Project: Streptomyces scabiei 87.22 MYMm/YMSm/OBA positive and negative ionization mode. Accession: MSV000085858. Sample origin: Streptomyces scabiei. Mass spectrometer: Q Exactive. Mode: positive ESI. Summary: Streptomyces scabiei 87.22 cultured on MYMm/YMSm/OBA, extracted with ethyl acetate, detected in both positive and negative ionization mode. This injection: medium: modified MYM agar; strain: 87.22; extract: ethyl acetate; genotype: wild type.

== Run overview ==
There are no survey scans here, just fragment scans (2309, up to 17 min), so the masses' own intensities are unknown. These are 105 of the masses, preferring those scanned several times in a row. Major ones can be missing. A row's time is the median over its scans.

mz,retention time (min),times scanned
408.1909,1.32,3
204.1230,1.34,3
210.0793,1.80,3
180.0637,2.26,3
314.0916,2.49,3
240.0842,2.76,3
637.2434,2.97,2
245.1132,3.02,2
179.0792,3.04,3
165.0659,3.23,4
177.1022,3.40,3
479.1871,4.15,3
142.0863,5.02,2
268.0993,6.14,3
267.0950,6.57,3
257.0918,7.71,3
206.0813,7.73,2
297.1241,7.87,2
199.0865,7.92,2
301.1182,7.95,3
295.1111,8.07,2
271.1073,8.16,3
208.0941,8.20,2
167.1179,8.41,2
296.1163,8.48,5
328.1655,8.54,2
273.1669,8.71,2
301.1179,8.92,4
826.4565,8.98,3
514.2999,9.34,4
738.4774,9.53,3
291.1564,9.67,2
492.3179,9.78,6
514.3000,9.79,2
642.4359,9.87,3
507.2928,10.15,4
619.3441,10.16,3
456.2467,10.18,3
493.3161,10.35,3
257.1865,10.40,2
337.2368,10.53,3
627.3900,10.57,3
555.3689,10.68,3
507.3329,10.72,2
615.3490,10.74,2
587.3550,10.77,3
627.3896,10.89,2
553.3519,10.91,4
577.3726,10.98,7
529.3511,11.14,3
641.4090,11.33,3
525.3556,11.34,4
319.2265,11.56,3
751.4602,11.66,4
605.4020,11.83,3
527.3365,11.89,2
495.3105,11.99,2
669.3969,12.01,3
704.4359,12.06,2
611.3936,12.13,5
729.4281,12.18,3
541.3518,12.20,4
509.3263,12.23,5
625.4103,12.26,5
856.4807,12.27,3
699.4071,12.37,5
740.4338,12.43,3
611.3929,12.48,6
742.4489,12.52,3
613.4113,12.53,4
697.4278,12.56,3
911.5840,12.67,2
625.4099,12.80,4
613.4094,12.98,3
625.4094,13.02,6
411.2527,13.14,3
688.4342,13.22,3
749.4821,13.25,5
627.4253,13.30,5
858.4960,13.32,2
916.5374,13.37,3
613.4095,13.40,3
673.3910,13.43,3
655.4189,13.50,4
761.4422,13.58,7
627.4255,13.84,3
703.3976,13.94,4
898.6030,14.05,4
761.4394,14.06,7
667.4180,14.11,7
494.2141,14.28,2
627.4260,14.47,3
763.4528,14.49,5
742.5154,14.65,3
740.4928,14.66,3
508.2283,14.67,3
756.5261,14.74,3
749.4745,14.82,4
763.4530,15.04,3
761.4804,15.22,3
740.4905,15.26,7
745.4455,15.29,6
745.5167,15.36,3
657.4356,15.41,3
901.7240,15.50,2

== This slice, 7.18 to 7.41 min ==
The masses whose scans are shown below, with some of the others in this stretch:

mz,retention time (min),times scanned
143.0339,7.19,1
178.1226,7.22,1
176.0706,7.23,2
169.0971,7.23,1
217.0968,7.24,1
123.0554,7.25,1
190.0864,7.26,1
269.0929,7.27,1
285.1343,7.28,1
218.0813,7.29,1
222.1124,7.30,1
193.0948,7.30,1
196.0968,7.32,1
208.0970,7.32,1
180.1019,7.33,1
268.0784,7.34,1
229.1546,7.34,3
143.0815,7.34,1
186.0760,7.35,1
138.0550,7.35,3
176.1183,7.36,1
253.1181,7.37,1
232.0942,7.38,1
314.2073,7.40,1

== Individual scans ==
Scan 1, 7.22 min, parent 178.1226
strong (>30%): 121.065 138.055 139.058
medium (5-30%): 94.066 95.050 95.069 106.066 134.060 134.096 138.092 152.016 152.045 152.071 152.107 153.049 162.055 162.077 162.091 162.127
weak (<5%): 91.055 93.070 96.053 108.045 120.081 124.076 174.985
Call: Best ion formula, uncertain: C11H16NO+. Much of the strong signal is not assigned to this ion.

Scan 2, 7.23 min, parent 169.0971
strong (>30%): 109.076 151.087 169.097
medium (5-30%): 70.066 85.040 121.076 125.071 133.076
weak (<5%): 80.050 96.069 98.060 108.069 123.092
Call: The ion is C8H13N2O2+. May be an in-source fragment.
Peaks:
70.066 C4H8N+ loss of C4H5NO2
85.040 C3H5N2O+ loss of C5H8O
109.076 C6H9N2+ loss of C2H4O2
121.076 C7H9N2+ loss of CH4O2
125.071 C6H9N2O+ loss of C2H4O
133.076 C8H9N2+ loss of 2 H2O
151.087 C8H11N2O+ loss of H2O
169.097 C8H13N2O2+ precursor

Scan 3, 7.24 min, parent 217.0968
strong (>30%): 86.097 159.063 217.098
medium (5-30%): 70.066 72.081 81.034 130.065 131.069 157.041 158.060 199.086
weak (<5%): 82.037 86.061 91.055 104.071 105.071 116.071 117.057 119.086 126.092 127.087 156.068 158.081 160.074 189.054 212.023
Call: Best ion formula, uncertain: C12H13N2O2+. Another ion of the same compound would help confirm this.

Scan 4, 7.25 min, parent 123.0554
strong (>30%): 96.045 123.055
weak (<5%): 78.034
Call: Likely formula C6H6N2O ([M+H]+, ion C6H7N2O+). Class: Pyridines and derivatives.
Peaks:
96.045 C5H6NO+ loss of HCN
123.055 C6H7N2O+ precursor
Chance of each structure for C6H6N2O [M+H]+:
Nicotinamide, NC(=O)c1cccnc1 (25%)
Picolinamide, NC(=O)c1ccccn1 (11%)
none of these (64%)

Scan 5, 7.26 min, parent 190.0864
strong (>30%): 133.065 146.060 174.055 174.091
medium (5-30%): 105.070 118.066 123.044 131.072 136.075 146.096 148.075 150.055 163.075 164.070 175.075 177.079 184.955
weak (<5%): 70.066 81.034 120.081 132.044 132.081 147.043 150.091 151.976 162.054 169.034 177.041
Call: The ion is C11H12NO2+.
Peaks:
70.066 C4H8N+
81.034 C5H5O+
105.070 C8H9+ loss of C3H3NO2
118.066 C8H8N+ loss of C3H4O2
123.044 C7H7O2+ loss of C4H5N
132.044 C8H6NO+ loss of C3H6O
133.065 C9H9O+ loss of C2H3NO
146.060 C9H8NO+ loss of C2H4O
146.096 C10H12N+ loss of CO2
147.043 C9H7O2+ loss of C2H5N
148.075 C9H10NO+ loss of C2H2O
150.055 C8H8NO2+ loss of C3H4
162.054 C9H8NO2+ loss of C2H4
163.075 C10H11O2+ loss of HCN
174.055 C10H8NO2+ loss of CH4
177.079 C10H11NO2+•

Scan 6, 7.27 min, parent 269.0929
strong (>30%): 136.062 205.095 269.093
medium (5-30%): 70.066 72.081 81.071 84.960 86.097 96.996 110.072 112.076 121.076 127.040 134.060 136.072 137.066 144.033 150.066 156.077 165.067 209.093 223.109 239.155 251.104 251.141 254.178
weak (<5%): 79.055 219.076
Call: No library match. Formula: undetermined. Fragments with one fitting formula: 136.062 C5H6N5+, 127.040 C6H7O3+, 121.076 C7H9N2+, 110.072 C5H8N3+, 79.055 C6H7+. Commonly read as 136.062 (protonated adenine), 110.072 (histidine immonium), though other structures fit.

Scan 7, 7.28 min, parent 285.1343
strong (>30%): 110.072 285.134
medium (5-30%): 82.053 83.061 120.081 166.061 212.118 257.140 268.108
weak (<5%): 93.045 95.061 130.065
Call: [M+H]+ of C15H16N4O2; probably CYCLO(-HIS-PHE), O=C1NC(Cc2cnc[nH]2)C(=O)NC1Cc1ccccc1 or a near isomer. Class: Carboxylic acids and derivatives.
Peaks:
83.061 C4H7N2+
110.072 C5H8N3+
120.081 C8H10N+
166.061 C7H8N3O2+
212.118 C13H14N3+ loss of C2H3NO2
257.140 C14H17N4O+ loss of CO
268.108 C15H14N3O2+ loss of NH3
285.134 C15H17N4O2+ precursor

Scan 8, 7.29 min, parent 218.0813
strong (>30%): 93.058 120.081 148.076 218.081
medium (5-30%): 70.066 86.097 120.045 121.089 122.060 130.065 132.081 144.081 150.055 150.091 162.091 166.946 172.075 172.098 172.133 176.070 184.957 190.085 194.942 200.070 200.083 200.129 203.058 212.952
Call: Likely formula C12H11NO3 ([M+H]+, ion C12H12NO3+).
Peaks:
70.066 C4H8N+
93.058 C6H7N+•
120.045 C7H6NO+ loss of C5H6O2
120.081 C8H10N+ loss of C4H2O3
122.060 C7H8NO+ loss of C5H4O2
130.065 C9H8N+ loss of C3H4O3
132.081 C9H10N+ loss of C3H2O3
144.081 C10H10N+ loss of C2H2O3
148.076 C9H10NO+ loss of C3H2O2
150.055 C8H8NO2+ loss of C4H4O
162.091 C10H12NO+ loss of C2O2
172.075 C11H10NO+ loss of CH2O2
176.070 C10H10NO2+ loss of C2H2O
218.081 C12H12NO3+ precursor

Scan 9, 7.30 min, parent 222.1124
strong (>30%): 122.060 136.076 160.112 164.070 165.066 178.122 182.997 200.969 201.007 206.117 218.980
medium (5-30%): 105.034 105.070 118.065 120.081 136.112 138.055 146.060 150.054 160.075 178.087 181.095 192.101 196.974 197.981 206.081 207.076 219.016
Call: Likely formula C12H15NO3 ([M+H]+, ion C12H16NO3+).

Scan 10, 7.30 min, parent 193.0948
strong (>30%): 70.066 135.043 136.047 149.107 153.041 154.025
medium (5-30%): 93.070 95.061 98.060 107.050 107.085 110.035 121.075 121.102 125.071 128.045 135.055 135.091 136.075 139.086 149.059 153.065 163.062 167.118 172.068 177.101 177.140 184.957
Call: The ion is C8H14N2NaO2+. Another ion of the same compound would help confirm this. Much of the strong signal is not assigned to this ion.

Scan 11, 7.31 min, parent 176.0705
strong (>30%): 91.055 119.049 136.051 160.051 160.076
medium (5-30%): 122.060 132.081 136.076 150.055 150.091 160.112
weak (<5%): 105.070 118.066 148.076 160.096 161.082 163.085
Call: The ion is C10H10NO2+.
Peaks:
91.055 C7H7+ loss of C3H3NO2
105.070 C8H9+ loss of C2HNO2
119.049 C8H7O+ loss of C2H3NO
122.060 C7H8NO+ loss of C3H2O
132.081 C9H10N+ loss of CO2
150.055 C8H8NO2+ loss of C2H2

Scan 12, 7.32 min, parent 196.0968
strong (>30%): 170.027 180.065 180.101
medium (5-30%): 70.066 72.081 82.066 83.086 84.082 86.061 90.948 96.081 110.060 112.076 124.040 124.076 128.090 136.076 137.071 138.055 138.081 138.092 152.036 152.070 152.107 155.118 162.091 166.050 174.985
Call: Likely formula C10H13NO3 ([M+H]+, ion C10H14NO3+).
Peaks:
70.066 C4H8N+
72.081 C4H10N+
82.066 C5H8N+
83.086 C6H11+
84.082 C5H10N+
86.061 C4H8NO+
96.081 C6H10N+
110.060 C6H8NO+ loss of C4H6O2
112.076 C6H10NO+ loss of C4H4O2
124.040 C6H6NO2+ loss of C4H8O
124.076 C7H10NO+ loss of C3H4O2
136.076 C8H10NO+ loss of C2H4O2
138.055 C7H8NO2+ loss of C3H6O
138.092 C8H12NO+ loss of C2H2O2
152.070 C8H10NO2+ loss of C2H4O
152.107 C9H14NO+ loss of CO2
166.050 C8H8NO3+ loss of C2H6
180.065 C9H10NO3+ loss of CH4

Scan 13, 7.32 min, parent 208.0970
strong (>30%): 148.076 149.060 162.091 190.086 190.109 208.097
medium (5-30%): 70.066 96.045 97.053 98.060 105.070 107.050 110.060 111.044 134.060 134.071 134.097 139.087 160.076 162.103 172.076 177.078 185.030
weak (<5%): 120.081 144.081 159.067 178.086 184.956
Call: Likely formula C11H13NO3 ([M+H]+, ion C11H14NO3+).
Peaks:
70.066 C4H8N+
96.045 C5H6NO+
98.060 C5H8NO+
105.070 C8H9+
107.050 C7H7O+
110.060 C6H8NO+ loss of C5H6O2
111.044 C6H7O2+ loss of C5H7NO
120.081 C8H10N+ loss of C3H4O3
134.060 C8H8NO+ loss of C3H6O2
134.097 C9H12N+ loss of C2H2O3
144.081 C10H10N+ loss of CH2O2 + H2O
148.076 C9H10NO+ loss of C2H4O2
149.060 C9H9O2+ loss of C2H5NO
160.076 C10H10NO+ loss of CH4O2
162.091 C10H12NO+ loss of CH2O2
172.076 C11H10NO+ loss of 2 H2O
178.086 C10H12NO2+ loss of CH2O
190.086 C11H12NO2+ loss of H2O
208.097 C11H14NO3+ precursor

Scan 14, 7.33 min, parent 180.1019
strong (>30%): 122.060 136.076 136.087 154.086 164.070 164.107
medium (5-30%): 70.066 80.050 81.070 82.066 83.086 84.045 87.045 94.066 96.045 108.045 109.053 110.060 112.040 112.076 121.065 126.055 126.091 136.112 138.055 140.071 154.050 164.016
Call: The ion is C10H14NO2+.
Peaks:
70.066 C4H8N+
80.050 C5H6N+
81.070 C6H9+ loss of C4H5NO2
82.066 C5H8N+ loss of C5H6O2
83.086 C6H11+ loss of C4H3NO2
84.045 C4H6NO+ loss of C6H8O
87.045 C4H7O2+ loss of C6H7N
94.066 C6H8N+ loss of C4H6O2
96.045 C5H6NO+ loss of C5H8O
108.045 C6H6NO+ loss of C4H8O
110.060 C6H8NO+ loss of C4H6O
112.040 C5H6NO2+ loss of C5H8
112.076 C6H10NO+ loss of C4H4O
121.065 C8H9O+ loss of C2H5NO
122.060 C7H8NO+ loss of C3H6O
126.055 C6H8NO2+ loss of C4H6
126.091 C7H12NO+ loss of C3H2O
136.076 C8H10NO+ loss of C2H4O
136.112 C9H14N+ loss of CO2
138.055 C7H8NO2+ loss of C3H6
140.071 C7H10NO2+ loss of C3H4
154.086 C8H12NO2+ loss of C2H2
164.070 C9H10NO2+ loss of CH4

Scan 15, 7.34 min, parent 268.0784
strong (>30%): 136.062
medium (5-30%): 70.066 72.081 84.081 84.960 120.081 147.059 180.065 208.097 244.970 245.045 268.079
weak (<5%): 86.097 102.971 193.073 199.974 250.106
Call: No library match. Formula: undetermined. Fragments with one fitting formula: 136.062 C5H6N5+, 84.081 C5H10N+. Commonly read as 136.062 (protonated adenine), though other structures fit.

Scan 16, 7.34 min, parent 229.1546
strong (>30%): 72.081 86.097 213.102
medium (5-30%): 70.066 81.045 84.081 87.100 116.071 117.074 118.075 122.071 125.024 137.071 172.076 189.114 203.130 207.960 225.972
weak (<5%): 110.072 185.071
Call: Likely formula C11H20N2O3 ([M+H]+, ion C11H21N2O3+). Much of the strong signal is not assigned to this ion.

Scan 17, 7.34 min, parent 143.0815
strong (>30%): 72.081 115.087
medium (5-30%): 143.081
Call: Likely formula C6H10N2O2 ([M+H]+, ion C6H11N2O2+).
Peaks:
72.081 C4H10N+ loss of C2HNO2
115.087 C5H11N2O+ loss of CO
143.081 C6H11N2O2+ precursor

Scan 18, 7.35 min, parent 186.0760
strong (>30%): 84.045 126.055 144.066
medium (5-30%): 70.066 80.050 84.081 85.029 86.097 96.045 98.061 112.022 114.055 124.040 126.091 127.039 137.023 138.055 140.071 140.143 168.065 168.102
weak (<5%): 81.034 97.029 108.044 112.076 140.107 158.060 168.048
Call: The ion is C8H12NO4+.
Peaks:
70.066 C4H8N+
80.050 C5H6N+
84.045 C4H6NO+
84.081 C5H10N+
85.029 C4H5O2+
86.097 C5H12N+ loss of C3O4
96.045 C5H6NO+ loss of C3H6O3
98.061 C5H8NO+ loss of C3H4O3
112.076 C6H10NO+ loss of C2H2O3
114.055 C5H8NO2+ loss of C3H4O2
124.040 C6H6NO2+ loss of C2H6O2
126.055 C6H8NO2+ loss of C2H4O2
127.039 C6H7O3+ loss of C2H5NO
137.023 C7H5O3+
138.055 C7H8NO2+ loss of CH4O2
140.071 C7H10NO2+ loss of CH2O2
144.066 C6H10NO3+ loss of C2H2O
168.065 C8H10NO3+ loss of H2O

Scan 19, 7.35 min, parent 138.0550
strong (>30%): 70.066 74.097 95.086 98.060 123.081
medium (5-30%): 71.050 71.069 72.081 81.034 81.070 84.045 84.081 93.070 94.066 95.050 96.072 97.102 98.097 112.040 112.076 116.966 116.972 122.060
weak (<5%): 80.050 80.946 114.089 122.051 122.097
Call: Best ion formula, uncertain: C7H8NO2+. Much of the strong signal is not assigned to this ion.

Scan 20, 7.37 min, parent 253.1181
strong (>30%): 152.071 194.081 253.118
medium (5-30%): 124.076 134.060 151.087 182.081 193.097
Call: Likely formula C12H16N2O4 ([M+H]+, ion C12H17N2O4+). Class: Pyridines and derivatives.
Peaks:
124.076 C7H10NO+
134.060 C8H8NO+
151.087 C8H11N2O+
152.071 C8H10NO2+
182.081 C9H12NO3+ loss of C3H5NO
193.097 C10H13N2O2+ loss of C2H4O2
194.081 C10H12NO3+ loss of C2H5NO
253.118 C12H17N2O4+ precursor
Chance of each structure for C12H16N2O4 [M+H]+:
CC(=O)NCc1c(COC(C)=O)cnc(C)c1O (in silico) (20%)
CC(=O)NCc1c(CO)cnc(C)c1OC(C)=O (3%)
none of these (77%)

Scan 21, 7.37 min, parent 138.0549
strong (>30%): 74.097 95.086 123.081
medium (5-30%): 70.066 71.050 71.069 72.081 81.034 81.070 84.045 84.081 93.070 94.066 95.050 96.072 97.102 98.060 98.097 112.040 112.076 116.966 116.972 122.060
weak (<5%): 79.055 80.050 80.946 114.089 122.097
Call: Best ion formula, uncertain: C7H8NO2+. Much of the strong signal is not assigned to this ion.

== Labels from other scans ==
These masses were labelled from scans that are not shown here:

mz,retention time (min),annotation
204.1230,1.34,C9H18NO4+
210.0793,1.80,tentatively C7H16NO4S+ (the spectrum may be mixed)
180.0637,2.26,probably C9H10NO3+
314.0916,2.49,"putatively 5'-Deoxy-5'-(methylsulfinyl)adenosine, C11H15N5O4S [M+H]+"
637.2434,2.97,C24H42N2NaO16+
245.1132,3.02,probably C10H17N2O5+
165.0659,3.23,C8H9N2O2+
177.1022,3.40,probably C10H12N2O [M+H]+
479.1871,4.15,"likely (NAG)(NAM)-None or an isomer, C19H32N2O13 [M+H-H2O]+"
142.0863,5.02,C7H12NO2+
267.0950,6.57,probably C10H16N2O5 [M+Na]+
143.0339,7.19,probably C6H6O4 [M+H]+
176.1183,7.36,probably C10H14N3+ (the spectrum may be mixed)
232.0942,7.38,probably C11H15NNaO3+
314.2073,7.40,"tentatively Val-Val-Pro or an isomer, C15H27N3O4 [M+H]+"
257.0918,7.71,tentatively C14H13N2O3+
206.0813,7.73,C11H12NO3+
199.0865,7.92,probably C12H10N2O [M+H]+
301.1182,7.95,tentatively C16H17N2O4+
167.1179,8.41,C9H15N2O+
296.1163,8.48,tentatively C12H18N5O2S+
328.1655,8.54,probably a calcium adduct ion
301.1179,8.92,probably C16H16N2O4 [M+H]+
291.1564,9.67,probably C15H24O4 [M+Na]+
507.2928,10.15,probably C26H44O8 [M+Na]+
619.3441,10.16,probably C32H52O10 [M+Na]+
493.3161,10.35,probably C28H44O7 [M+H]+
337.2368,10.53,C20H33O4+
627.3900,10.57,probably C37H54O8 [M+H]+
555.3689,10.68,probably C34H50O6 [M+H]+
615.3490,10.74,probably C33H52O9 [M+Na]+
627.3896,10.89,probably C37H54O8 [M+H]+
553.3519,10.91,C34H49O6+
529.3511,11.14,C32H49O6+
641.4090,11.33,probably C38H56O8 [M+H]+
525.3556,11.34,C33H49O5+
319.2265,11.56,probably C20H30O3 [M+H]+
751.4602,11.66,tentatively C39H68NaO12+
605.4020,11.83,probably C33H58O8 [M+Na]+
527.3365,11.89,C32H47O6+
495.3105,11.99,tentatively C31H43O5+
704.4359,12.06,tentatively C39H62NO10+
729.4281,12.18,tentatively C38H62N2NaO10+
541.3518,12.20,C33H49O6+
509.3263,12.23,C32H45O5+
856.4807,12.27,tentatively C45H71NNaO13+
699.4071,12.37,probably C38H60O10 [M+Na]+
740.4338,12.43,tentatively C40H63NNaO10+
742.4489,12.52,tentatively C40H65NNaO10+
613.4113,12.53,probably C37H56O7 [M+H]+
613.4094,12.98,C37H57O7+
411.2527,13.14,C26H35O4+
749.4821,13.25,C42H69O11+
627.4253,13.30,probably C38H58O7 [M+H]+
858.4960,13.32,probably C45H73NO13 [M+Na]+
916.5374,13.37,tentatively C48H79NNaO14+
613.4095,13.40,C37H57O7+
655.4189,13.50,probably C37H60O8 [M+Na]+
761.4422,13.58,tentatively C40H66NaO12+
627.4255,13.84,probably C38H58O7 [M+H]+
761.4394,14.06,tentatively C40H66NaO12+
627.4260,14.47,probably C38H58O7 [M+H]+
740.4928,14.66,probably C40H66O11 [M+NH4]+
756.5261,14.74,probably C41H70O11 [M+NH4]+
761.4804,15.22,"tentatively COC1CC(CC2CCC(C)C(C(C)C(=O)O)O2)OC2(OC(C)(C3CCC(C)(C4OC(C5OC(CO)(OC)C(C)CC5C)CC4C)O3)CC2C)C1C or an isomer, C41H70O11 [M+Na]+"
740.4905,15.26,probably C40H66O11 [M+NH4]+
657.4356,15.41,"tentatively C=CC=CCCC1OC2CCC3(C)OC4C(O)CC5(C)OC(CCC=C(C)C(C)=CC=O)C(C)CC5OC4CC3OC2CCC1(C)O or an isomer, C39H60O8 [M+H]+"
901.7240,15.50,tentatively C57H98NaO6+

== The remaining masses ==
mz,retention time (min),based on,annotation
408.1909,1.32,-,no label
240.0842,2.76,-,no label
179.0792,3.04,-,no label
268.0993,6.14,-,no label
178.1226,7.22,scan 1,tentatively C11H16NO+ (the spectrum may be mixed)
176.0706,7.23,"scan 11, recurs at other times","C10H10NO2+ (perhaps background, or a peak's tail)"
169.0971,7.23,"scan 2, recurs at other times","C8H13N2O2+ (perhaps background, or a peak's tail)"
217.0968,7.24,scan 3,tentatively C12H13N2O2+
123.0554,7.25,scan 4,probably C6H6N2O [M+H]+
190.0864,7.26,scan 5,C11H12NO2+
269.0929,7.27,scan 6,no label
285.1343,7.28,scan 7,"likely CYCLO(-HIS-PHE) or an isomer, C15H16N4O2 [M+H]+"
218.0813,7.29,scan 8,probably C12H11NO3 [M+H]+
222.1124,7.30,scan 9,probably C12H15NO3 [M+H]+
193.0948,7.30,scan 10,probably C8H14N2NaO2+ (the spectrum may be mixed)
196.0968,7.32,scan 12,probably C10H13NO3 [M+H]+
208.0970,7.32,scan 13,probably C11H13NO3 [M+H]+
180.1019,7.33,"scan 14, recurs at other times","C10H14NO2+ (perhaps background, or a peak's tail)"
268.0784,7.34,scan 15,no label
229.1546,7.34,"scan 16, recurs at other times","probably C11H20N2O3 [M+H]+ (the spectrum may be mixed) (perhaps background, or a peak's tail)"
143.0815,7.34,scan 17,probably C6H10N2O2 [M+H]+
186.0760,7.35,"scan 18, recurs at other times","C8H12NO4+ (perhaps background, or a peak's tail)"
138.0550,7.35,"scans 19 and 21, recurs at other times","tentatively C7H8NO2+ (the spectrum may be mixed) (perhaps background, or a peak's tail)"
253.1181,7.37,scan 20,probably C12H16N2O4 [M+H]+
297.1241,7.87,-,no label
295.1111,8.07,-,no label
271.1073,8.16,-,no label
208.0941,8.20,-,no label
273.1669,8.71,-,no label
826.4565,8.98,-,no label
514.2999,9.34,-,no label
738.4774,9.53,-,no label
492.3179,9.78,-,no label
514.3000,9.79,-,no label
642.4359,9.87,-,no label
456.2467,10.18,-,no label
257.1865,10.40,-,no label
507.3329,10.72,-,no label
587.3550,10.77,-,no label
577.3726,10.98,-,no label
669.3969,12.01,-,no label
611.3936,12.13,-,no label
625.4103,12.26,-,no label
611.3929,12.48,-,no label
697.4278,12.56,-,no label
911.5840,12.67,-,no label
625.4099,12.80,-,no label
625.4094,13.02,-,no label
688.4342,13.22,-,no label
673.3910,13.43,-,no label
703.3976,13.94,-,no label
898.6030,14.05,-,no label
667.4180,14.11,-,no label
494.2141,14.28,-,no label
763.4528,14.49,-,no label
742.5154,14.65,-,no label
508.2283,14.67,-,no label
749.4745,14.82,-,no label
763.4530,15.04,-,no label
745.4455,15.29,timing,probably [M+Na]+ of the molecule that gives 740.4905 (C40H66O11)
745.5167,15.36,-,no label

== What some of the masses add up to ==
- At 15.26 min, 2 masses probably come from one molecule, C40H66O11: 740.4905 [M+NH4]+ and 745.4455 [M+Na]+.